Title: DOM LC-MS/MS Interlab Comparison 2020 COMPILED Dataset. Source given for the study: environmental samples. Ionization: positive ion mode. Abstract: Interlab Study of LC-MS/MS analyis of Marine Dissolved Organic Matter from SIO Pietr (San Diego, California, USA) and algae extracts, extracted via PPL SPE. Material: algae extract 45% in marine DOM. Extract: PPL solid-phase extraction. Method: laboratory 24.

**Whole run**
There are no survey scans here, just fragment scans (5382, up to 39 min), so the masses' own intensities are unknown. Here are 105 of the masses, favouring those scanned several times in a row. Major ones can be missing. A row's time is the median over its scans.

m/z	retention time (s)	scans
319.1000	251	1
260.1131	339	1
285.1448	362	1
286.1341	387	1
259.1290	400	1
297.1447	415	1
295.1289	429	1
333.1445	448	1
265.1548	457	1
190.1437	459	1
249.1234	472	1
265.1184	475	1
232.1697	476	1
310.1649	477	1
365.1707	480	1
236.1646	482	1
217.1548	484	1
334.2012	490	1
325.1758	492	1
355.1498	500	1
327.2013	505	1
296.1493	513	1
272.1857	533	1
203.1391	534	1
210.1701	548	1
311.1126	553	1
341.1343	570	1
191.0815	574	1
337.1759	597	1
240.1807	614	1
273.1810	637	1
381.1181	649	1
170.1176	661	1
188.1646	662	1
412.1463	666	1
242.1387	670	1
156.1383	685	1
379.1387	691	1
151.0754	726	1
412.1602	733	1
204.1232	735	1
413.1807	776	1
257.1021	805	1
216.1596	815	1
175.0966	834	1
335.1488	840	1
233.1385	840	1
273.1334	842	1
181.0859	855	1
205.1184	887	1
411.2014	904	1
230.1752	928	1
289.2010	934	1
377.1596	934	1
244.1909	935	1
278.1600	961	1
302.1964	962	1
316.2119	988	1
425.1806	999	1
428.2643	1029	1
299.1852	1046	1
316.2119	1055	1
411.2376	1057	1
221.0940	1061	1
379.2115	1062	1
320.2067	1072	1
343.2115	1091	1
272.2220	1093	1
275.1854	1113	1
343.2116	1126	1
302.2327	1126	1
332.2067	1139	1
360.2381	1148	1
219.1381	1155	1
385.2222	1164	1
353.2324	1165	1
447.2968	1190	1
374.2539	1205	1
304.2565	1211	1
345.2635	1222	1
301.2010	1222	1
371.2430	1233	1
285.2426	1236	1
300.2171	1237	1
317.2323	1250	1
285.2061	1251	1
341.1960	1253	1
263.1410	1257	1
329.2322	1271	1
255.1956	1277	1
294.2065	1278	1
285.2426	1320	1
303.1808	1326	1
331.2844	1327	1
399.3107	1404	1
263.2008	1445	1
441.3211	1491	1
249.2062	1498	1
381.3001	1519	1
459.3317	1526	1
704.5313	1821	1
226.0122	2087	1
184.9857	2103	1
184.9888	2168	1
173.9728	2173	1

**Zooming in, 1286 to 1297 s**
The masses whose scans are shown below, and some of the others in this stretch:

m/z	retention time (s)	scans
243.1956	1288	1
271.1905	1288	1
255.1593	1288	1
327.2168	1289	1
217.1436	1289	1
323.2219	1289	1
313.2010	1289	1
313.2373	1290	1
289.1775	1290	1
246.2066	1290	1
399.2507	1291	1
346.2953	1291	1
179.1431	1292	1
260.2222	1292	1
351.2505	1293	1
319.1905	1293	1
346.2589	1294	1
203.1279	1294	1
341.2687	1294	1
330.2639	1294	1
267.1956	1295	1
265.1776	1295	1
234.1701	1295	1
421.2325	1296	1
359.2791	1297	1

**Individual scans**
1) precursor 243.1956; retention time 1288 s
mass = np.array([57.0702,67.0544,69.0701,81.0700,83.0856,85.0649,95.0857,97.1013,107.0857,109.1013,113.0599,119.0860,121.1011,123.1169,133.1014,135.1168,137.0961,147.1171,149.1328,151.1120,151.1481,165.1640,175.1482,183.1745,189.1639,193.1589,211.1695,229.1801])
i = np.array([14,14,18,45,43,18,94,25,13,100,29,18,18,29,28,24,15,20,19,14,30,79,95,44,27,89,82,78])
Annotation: C14H27O3+; most likely C14H26O3 as [M+H]+. No structure assigned. Confidence 0.97.
Structure candidates for C14H26O3 [M+H]+, most likely first: methyl 11-oxotridecanoate, CCC(=O)CCCCCCCCCC(=O)OC: 0.14; something else: 0.86
Fragment ions: 57.0702 C4H9+; 67.0544 C5H7+; 69.0701 C5H9+; 81.0700 C6H9+; 83.0856 C6H11+; 85.0649 C5H9O+; 95.0857 C7H11+; 97.1013 C7H13+; 107.0857 C8H11+; 109.1013 C8H13+; 113.0599 C6H9O2+; 119.0860 C9H11+; 121.1011 C9H13+; 123.1169 C9H15+; 133.1014 C10H13+; 147.1171 C11H15+; 149.1328 C11H17+; 151.1481 C11H19+; 165.1640 C12H21+; 175.1482 C13H19+; 183.1745 C12H23O+; 189.1639 C14H21+; 193.1589 C13H21O+; 211.1695 C13H23O2+; 229.1801 C13H25O3+

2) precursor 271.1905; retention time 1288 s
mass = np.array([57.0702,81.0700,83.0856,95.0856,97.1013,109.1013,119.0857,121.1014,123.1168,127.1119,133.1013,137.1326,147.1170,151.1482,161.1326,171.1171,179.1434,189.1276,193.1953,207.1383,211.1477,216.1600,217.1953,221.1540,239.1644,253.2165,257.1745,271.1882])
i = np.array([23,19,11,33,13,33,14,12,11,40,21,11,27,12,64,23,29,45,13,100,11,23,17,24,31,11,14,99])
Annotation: Tentative formulas, best first: C15H27O4+ 0.78. Top candidate: [M+H]+ of C15H26O4. If C15H27O4+: fragments: 257.1745 C14H25O4+, 239.1644 C14H23O3+, 221.1540 C14H21O2+, 207.1383 C13H19O2+, 193.1953 C14H25+, 189.1276 C13H17O+, 179.1434 C12H19O+, 171.1171 C13H15+, 161.1326 C12H17+, 151.1482 C11H19+, 147.1170 C11H15+, 137.1326 C10H17+, 133.1013 C10H13+, 127.1119 C8H15O+, 123.1168 C9H15+, 121.1014 C9H13+, 119.0857 C9H11+, 109.1013 C8H13+, 97.1013 C7H13+, 95.0856 C7H11+, 83.0856 C6H11+, 81.0700 C6H9+, 57.0702 C4H9+. Neutral losses: CH4O to 239.1644.

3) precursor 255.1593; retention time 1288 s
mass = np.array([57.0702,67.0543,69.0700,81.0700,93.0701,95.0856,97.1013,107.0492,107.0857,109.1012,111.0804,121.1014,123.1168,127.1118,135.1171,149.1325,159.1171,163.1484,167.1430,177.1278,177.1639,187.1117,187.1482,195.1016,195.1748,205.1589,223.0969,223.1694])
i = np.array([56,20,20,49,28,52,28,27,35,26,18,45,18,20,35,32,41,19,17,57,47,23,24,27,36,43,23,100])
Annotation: Tentative composition C14H23O4+. Confidence 0.84.
Fragment ions: 57.0702 C4H9+; 67.0543 C5H7+; 69.0700 C5H9+; 81.0700 C6H9+; 93.0701 C7H9+; 95.0856 C7H11+; 97.1013 C7H13+; 107.0492 C7H7O+; 107.0857 C8H11+; 109.1012 C8H13+; 111.0804 C7H11O+; 121.1014 C9H13+; 123.1168 C9H15+; 127.1118 C8H15O+; 135.1171 C10H15+; 149.1325 C11H17+; 159.1171 C12H15+; 163.1484 C12H19+; 167.1430 C11H19O+; 177.1278 C12H17O+; 177.1639 C13H21+; 187.1117 C13H15O+; 195.1016 C11H15O3+

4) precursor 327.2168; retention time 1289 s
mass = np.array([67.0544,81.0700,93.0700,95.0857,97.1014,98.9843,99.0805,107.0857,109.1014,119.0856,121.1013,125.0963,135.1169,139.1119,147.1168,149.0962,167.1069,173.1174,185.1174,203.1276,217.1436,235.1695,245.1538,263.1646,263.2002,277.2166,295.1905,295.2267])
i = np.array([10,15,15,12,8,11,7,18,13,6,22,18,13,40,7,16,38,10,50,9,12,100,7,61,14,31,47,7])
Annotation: C18H31O5+; most likely C18H30O5 as [M+H]+. No structure assigned. Confidence 0.75.
Fragment ions: 67.0544 C5H7+; 81.0700 C6H9+; 93.0700 C7H9+; 95.0857 C7H11+; 97.1014 C7H13+; 99.0805 C6H11O+; 107.0857 C8H11+; 109.1014 C8H13+; 119.0856 C9H11+; 121.1013 C9H13+; 125.0963 C8H13O+; 135.1169 C10H15+; 139.1119 C9H15O+; 147.1168 C11H15+; 149.0962 C10H13O+; 167.1069 C10H15O2+; 173.1174 C9H17O3+; 185.1174 C10H17O3+; 203.1276 C10H19O4+; 217.1436 C11H21O4+; 235.1695 C15H23O2+; 245.1538 C16H21O2+; 263.1646 C16H23O3+; 263.2002 C17H27O2+; 295.1905 C17H27O4+

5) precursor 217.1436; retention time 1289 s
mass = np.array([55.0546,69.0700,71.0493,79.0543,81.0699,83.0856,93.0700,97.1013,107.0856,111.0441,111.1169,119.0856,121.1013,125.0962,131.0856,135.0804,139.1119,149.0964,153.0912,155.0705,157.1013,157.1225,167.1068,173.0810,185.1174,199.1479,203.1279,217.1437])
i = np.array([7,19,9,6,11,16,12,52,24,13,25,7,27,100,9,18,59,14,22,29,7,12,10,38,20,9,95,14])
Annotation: C11H21O4+; most likely C11H20O4 as [M+H]+. No structure assigned. Confidence 0.96.
Fragment ions: 55.0546 C4H7+; 69.0700 C5H9+; 71.0493 C4H7O+; 79.0543 C6H7+; 81.0699 C6H9+; 83.0856 C6H11+; 93.0700 C7H9+; 97.1013 C7H13+; 107.0856 C8H11+; 111.0441 C6H7O2+; 111.1169 C8H15+; 119.0856 C9H11+; 121.1013 C9H13+; 125.0962 C8H13O+; 131.0856 C10H11+; 135.0804 C9H11O+; 139.1119 C9H15O+; 149.0964 C10H13O+; 153.0912 C9H13O2+; 155.0705 C8H11O3+; 157.1225 C9H17O2+; 167.1068 C10H15O2+; 173.0810 C8H13O4+; 185.1174 C10H17O3+; 203.1279 C10H19O4+; 217.1437 C11H21O4+ (precursor)

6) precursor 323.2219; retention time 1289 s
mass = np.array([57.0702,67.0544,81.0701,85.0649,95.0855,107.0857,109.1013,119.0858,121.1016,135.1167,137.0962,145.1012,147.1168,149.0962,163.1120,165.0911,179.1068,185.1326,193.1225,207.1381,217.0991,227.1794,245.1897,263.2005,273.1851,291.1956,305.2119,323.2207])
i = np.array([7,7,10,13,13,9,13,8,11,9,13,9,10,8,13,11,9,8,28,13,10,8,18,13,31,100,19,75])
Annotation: The ion is C19H31O4+. Confidence 1.00.
Fragment ions: 57.0702 C4H9+; 67.0544 C5H7+; 81.0701 C6H9+; 85.0649 C5H9O+; 95.0855 C7H11+; 107.0857 C8H11+; 109.1013 C8H13+; 119.0858 C9H11+; 121.1016 C9H13+; 135.1167 C10H15+; 137.0962 C9H13O+; 145.1012 C11H13+; 147.1168 C11H15+; 149.0962 C10H13O+; 163.1120 C11H15O+; 165.0911 C10H13O2+; 179.1068 C11H15O2+; 193.1225 C12H17O2+; 207.1381 C13H19O2+; 227.1794 C17H23+; 245.1897 C17H25O+; 263.2005 C17H27O2+; 273.1851 C18H25O2+; 291.1956 C18H27O3+; 305.2119 C19H29O3+; 323.2207 C19H31O4+ (precursor)

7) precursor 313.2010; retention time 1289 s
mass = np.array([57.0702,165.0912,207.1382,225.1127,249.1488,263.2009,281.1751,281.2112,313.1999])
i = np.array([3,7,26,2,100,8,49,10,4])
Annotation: C17H29O5+; most likely C17H28O5 as [M+H]+. No structure assigned. Confidence 0.87.
Fragment ions: 165.0912 C10H13O2+; 207.1382 C13H19O2+; 249.1488 C15H21O3+; 281.1751 C16H25O4+; 313.1999 C17H29O5+ (precursor)

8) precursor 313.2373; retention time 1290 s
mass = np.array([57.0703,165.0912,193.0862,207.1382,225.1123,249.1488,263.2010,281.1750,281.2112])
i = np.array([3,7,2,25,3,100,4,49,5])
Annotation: The ion is C18H33O4+. Another ion of the same compound would help confirm this. Some main peaks are unassigned, so the spectrum may be mixed.

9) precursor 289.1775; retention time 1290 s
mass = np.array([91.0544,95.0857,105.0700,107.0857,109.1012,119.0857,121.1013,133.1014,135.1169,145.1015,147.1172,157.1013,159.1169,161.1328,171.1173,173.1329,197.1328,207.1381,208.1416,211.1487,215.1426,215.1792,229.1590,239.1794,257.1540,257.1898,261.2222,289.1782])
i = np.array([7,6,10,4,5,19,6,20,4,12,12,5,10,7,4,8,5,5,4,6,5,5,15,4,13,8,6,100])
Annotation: The ion is C16H26NaO3+. Another ion of the same compound would help confirm this. Confidence 0.93.
Fragment ions: 91.0544 C7H7+; 95.0857 C7H11+; 105.0700 C8H9+; 107.0857 C8H11+; 109.1012 C8H13+; 119.0857 C9H11+; 121.1013 C9H13+; 133.1014 C10H13+; 135.1169 C10H15+; 145.1015 C11H13+; 147.1172 C11H15+; 157.1013 C12H13+; 159.1169 C12H15+; 161.1328 C12H17+; 171.1173 C13H15+; 173.1329 C13H17+; 197.1328 C15H17+; 207.1381 C13H19O2+; 211.1487 C16H19+; 215.1426 C15H19O+; 215.1792 C16H23+; 229.1590 C16H21O+; 289.1782 C16H26NaO3+ (precursor)

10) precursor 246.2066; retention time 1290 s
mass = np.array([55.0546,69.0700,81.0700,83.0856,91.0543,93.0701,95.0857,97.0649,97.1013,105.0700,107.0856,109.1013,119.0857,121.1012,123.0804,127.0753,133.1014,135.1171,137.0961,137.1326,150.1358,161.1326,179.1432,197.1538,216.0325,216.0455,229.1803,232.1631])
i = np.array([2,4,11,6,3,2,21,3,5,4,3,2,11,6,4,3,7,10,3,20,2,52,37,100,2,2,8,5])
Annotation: The ion is C13H28NO3+. Confidence 1.00.
Fragment ions: 69.0700 C5H9+; 81.0700 C6H9+; 83.0856 C6H11+; 95.0857 C7H11+; 97.1013 C7H13+; 105.0700 C8H9+; 119.0857 C9H11+; 121.1012 C9H13+; 133.1014 C10H13+; 135.1171 C10H15+; 137.1326 C10H17+; 161.1326 C12H17+; 179.1432 C12H19O+; 197.1538 C12H21O2+; 229.1803 C13H25O3+

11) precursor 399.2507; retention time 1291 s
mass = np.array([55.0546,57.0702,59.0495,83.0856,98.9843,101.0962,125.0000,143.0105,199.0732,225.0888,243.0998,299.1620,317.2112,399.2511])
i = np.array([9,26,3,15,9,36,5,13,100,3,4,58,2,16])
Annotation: Tri(butoxyethyl)phosphate, CCCCOCCOP(=O)(OCCOCCCC)OCCOCCCC; C18H39O7P, [M+H]+. No standard was run. Confidence 0.97.
Structure candidates for C18H39O7P [M+H]+, most likely first: Tri(butoxyethyl)phosphate, CCCCOCCOP(=O)(OCCOCCCC)OCCOCCCC: 0.97; something else: 0.03
Fragment ions: 55.0546 C4H7+; 57.0702 C4H9+; 83.0856 C6H11+; 98.9843 H4O4P+; 101.0962 C6H13O+; 125.0000 C2H6O4P+; 143.0105 C2H8O5P+; 199.0732 C6H16O5P+; 243.0998 C8H20O6P+; 299.1620 C12H28O6P+; 399.2511 C18H40O7P+ (precursor)

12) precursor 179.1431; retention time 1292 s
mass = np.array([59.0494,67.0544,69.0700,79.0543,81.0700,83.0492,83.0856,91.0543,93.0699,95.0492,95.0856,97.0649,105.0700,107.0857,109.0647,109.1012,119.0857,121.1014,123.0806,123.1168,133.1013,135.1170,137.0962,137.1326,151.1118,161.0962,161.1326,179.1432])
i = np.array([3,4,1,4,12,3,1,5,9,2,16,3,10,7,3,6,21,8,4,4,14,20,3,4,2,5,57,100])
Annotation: The ion is C12H19O+. Confidence 1.00.
Fragment ions: 59.0494 C3H7O+; 67.0544 C5H7+; 79.0543 C6H7+; 81.0700 C6H9+; 83.0492 C5H7O+; 91.0543 C7H7+; 93.0699 C7H9+; 95.0856 C7H11+; 97.0649 C6H9O+; 105.0700 C8H9+; 107.0857 C8H11+; 109.0647 C7H9O+; 109.1012 C8H13+; 119.0857 C9H11+; 121.1014 C9H13+; 123.0806 C8H11O+; 123.1168 C9H15+; 133.1013 C10H13+; 135.1170 C10H15+; 137.0962 C9H13O+; 137.1326 C10H17+; 161.1326 C12H17+; 179.1432 C12H19O+ (precursor)

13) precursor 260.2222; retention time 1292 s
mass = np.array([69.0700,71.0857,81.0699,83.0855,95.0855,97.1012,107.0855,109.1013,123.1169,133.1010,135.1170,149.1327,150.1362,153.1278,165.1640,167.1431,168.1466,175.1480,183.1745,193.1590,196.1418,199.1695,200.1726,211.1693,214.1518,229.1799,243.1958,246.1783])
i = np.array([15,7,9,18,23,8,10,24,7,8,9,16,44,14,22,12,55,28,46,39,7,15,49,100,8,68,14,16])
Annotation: C14H30NO3+; most likely C14H26O3 as [M+NH4]+. No structure assigned. Confidence 0.98.
Fragment ions: 69.0700 C5H9+; 71.0857 C5H11+; 81.0699 C6H9+; 83.0855 C6H11+; 95.0855 C7H11+; 97.1012 C7H13+; 107.0855 C8H11+; 109.1013 C8H13+; 123.1169 C9H15+; 133.1010 C10H13+; 135.1170 C10H15+; 149.1327 C11H17+; 165.1640 C12H21+; 167.1431 C11H19O+; 175.1480 C13H19+; 183.1745 C12H23O+; 193.1590 C13H21O+; 199.1695 C12H23O2+; 211.1693 C13H23O2+; 229.1799 C13H25O3+; 243.1958 C14H27O3+

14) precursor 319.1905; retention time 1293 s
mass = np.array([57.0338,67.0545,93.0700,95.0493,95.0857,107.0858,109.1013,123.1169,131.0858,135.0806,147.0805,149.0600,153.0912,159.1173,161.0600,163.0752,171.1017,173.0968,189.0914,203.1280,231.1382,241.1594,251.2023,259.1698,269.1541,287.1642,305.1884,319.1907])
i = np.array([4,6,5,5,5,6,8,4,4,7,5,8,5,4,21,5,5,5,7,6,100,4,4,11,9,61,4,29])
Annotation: The ion is C19H27O4+. Confidence 1.00.
Fragment ions: 67.0545 C5H7+; 93.0700 C7H9+; 95.0493 C6H7O+; 95.0857 C7H11+; 107.0858 C8H11+; 109.1013 C8H13+; 123.1169 C9H15+; 135.0806 C9H11O+; 147.0805 C10H11O+; 149.0600 C9H9O2+; 153.0912 C9H13O2+; 159.1173 C12H15+; 161.0600 C10H9O2+; 163.0752 C10H11O2+; 171.1017 C9H15O3+; 173.0968 C12H13O+; 189.0914 C12H13O2+; 203.1280 C10H19O4+; 231.1382 C15H19O2+; 241.1594 C17H21O+; 259.1698 C17H23O2+; 269.1541 C18H21O2+; 287.1642 C18H23O3+; 319.1907 C19H27O4+ (precursor)

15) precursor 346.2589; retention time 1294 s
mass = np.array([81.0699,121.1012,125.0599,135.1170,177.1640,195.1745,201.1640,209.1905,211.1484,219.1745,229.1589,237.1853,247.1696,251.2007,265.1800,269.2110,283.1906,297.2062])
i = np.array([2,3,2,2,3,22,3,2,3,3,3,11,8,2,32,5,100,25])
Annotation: The ion is C18H36NO5+. Confidence 1.00.
Fragment ions: 195.1745 C13H23O+; 237.1853 C15H25O2+; 247.1696 C16H23O2+; 265.1800 C16H25O3+; 269.2110 C16H29O3+; 283.1906 C16H27O4+; 297.2062 C17H29O4+

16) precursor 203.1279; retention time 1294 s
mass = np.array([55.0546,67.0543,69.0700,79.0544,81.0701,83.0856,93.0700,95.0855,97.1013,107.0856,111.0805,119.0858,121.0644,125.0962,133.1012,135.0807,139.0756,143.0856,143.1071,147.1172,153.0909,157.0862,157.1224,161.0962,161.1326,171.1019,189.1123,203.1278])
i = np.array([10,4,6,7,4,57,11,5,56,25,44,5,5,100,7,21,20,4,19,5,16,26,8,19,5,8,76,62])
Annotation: The ion is C10H19O4+. Confidence 1.00.
Fragment ions: 55.0546 C4H7+; 67.0543 C5H7+; 69.0700 C5H9+; 79.0544 C6H7+; 81.0701 C6H9+; 83.0856 C6H11+; 93.0700 C7H9+; 95.0855 C7H11+; 97.1013 C7H13+; 107.0856 C8H11+; 111.0805 C7H11O+; 119.0858 C9H11+; 121.0644 C8H9O+; 125.0962 C8H13O+; 135.0807 C9H11O+; 139.0756 C8H11O2+; 143.1071 C8H15O2+; 153.0909 C9H13O2+; 157.0862 C8H13O3+; 157.1224 C9H17O2+; 171.1019 C9H15O3+; 189.1123 C9H17O4+; 203.1278 C10H19O4+ (precursor)

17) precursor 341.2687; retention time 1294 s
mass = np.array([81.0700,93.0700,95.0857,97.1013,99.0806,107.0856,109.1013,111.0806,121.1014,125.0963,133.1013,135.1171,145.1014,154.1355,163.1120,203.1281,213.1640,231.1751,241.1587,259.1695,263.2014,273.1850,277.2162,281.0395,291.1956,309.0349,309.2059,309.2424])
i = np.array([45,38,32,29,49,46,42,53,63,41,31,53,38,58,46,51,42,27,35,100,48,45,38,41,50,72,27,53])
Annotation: Tentative composition C20H37O4+. Confidence 0.81.
Fragment ions: 81.0700 C6H9+; 93.0700 C7H9+; 95.0857 C7H11+; 97.1013 C7H13+; 99.0806 C6H11O+; 107.0856 C8H11+; 109.1013 C8H13+; 111.0806 C7H11O+; 121.1014 C9H13+; 125.0963 C8H13O+; 133.1013 C10H13+; 135.1171 C10H15+; 145.1014 C11H13+; 163.1120 C11H15O+; 203.1281 C10H19O4+; 263.2014 C17H27O2+; 277.2162 C18H29O2+; 309.2424 C19H33O3+

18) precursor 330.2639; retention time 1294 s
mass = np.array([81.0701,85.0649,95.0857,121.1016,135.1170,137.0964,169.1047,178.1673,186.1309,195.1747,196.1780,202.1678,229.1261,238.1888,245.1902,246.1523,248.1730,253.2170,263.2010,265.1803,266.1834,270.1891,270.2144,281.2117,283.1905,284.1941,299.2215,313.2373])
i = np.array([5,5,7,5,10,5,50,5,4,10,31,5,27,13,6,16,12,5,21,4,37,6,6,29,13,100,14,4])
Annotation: C18H36NO4+; most likely C18H32O4 as [M+NH4]+. No structure assigned. Some main peaks are unassigned, so the spectrum may be mixed.

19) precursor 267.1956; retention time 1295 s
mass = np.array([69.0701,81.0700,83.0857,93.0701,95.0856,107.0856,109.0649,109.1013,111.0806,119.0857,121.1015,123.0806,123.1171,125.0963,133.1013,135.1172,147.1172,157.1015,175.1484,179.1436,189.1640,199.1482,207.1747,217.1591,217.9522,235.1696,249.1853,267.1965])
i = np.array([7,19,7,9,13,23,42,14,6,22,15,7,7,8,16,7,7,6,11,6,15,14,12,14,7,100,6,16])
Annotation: The ion is C16H27O3+. Confidence 0.99.
Fragment ions: 69.0701 C5H9+; 81.0700 C6H9+; 83.0857 C6H11+; 93.0701 C7H9+; 95.0856 C7H11+; 107.0856 C8H11+; 109.0649 C7H9O+; 109.1013 C8H13+; 111.0806 C7H11O+; 119.0857 C9H11+; 121.1015 C9H13+; 123.0806 C8H11O+; 123.1171 C9H15+; 125.0963 C8H13O+; 133.1013 C10H13+; 135.1172 C10H15+; 147.1172 C11H15+; 175.1484 C13H19+; 179.1436 C12H19O+; 189.1640 C14H21+; 199.1482 C15H19+; 207.1747 C14H23O+; 217.1591 C15H21O+; 235.1696 C15H23O2+; 249.1853 C16H25O2+; 267.1965 C16H27O3+ (precursor)

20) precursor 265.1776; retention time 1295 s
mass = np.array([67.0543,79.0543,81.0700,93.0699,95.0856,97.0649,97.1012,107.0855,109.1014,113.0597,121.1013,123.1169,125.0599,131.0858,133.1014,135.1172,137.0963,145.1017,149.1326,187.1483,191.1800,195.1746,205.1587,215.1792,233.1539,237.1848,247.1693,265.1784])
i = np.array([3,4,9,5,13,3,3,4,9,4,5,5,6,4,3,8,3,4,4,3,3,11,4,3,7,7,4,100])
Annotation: C14H26NaO3+; most likely C14H26O3 as [M+Na]+. No structure assigned. Another ion of the same compound would help confirm this. Confidence 0.74.
Fragment ions: 67.0543 C5H7+; 79.0543 C6H7+; 81.0700 C6H9+; 93.0699 C7H9+; 95.0856 C7H11+; 97.0649 C6H9O+; 97.1012 C7H13+; 107.0855 C8H11+; 109.1014 C8H13+; 113.0597 C6H9O2+; 121.1013 C9H13+; 123.1169 C9H15+; 125.0599 C7H9O2+; 131.0858 C10H11+; 133.1014 C10H13+; 135.1172 C10H15+; 137.0963 C9H13O+; 145.1017 C11H13+; 149.1326 C11H17+; 187.1483 C14H19+; 191.1800 C14H23+; 195.1746 C13H23O+; 205.1587 C14H21O+; 265.1784 C14H26NaO3+ (precursor)

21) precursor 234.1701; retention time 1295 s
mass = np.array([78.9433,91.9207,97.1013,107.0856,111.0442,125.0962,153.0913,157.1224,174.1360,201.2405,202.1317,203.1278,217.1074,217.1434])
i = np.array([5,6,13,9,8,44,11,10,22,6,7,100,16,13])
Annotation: C11H24NO4+; most likely C11H20O4 as [M+NH4]+. No structure assigned. Confidence 0.94.
Structure candidates for C11H20O4 [M+NH4]+, most likely first: Dimethyl azelate, COC(=O)CCCCCCCC(=O)OC: 0.06; dimethyl 2-hexylpropanedioate, CCCCCCC(C(=O)OC)C(=O)OC: 0.05; dimethyl 2-(4-methylpentyl)propanedioate, COC(=O)C(CCCC(C)C)C(=O)OC: 0.04; 10-Methoxy-10-oxodecanoic acid, COC(=O)CCCCCCCCC(=O)O: 0.03; something else: 0.82
Fragment ions: 97.1013 C7H13+; 107.0856 C8H11+; 111.0442 C6H7O2+; 125.0962 C8H13O+; 153.0913 C9H13O2+; 157.1224 C9H17O2+; 203.1278 C10H19O4+; 217.1434 C11H21O4+

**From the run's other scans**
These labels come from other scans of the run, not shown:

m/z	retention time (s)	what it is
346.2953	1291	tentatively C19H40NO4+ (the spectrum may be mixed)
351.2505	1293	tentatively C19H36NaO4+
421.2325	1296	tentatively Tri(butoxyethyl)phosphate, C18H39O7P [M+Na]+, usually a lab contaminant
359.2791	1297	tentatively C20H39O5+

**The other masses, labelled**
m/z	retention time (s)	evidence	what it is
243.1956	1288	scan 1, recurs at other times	probably C14H26O3 [M+H]+ (perhaps background, or a peak's tail)
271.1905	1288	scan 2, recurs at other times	not assigned (perhaps background, or a peak's tail)
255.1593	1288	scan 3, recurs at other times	tentatively C14H23O4+ (perhaps background, or a peak's tail)
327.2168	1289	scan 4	probably C18H30O5 [M+H]+
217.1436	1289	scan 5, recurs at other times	probably C11H20O4 [M+H]+ (perhaps background, or a peak's tail)
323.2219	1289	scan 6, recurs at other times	C19H31O4+ (perhaps background, or a peak's tail)
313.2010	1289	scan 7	probably C17H28O5 [M+H]+
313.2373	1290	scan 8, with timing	probably [M+H]+ of the molecule that gives 330.2639 (C18H32O4)
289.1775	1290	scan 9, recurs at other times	probably C16H26NaO3+ (perhaps background, or a peak's tail)
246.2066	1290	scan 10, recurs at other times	C13H28NO3+ (perhaps background, or a peak's tail)
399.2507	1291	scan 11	Tri(butoxyethyl)phosphate, C18H39O7P [M+H]+, usually a lab contaminant
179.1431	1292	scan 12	C12H19O+
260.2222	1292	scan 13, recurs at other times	probably C14H26O3 [M+NH4]+ (perhaps background, or a peak's tail)
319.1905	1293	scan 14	C19H27O4+
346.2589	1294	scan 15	C18H36NO5+
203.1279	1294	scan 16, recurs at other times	C10H19O4+ (perhaps background, or a peak's tail)
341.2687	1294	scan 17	tentatively C20H37O4+
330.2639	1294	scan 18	probably C18H32O4 [M+NH4]+ (the spectrum may be mixed)
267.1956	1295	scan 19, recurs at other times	C16H27O3+ (perhaps background, or a peak's tail)
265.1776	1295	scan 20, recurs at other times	probably C14H26O3 [M+Na]+ (perhaps background, or a peak's tail)
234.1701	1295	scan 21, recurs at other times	probably C11H20O4 [M+NH4]+ (perhaps background, or a peak's tail)

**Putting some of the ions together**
- At 1294 s, 2 masses probably come from one molecule, C18H32O4: 330.2639 [M+NH4]+ and 313.2373 [M+H]+.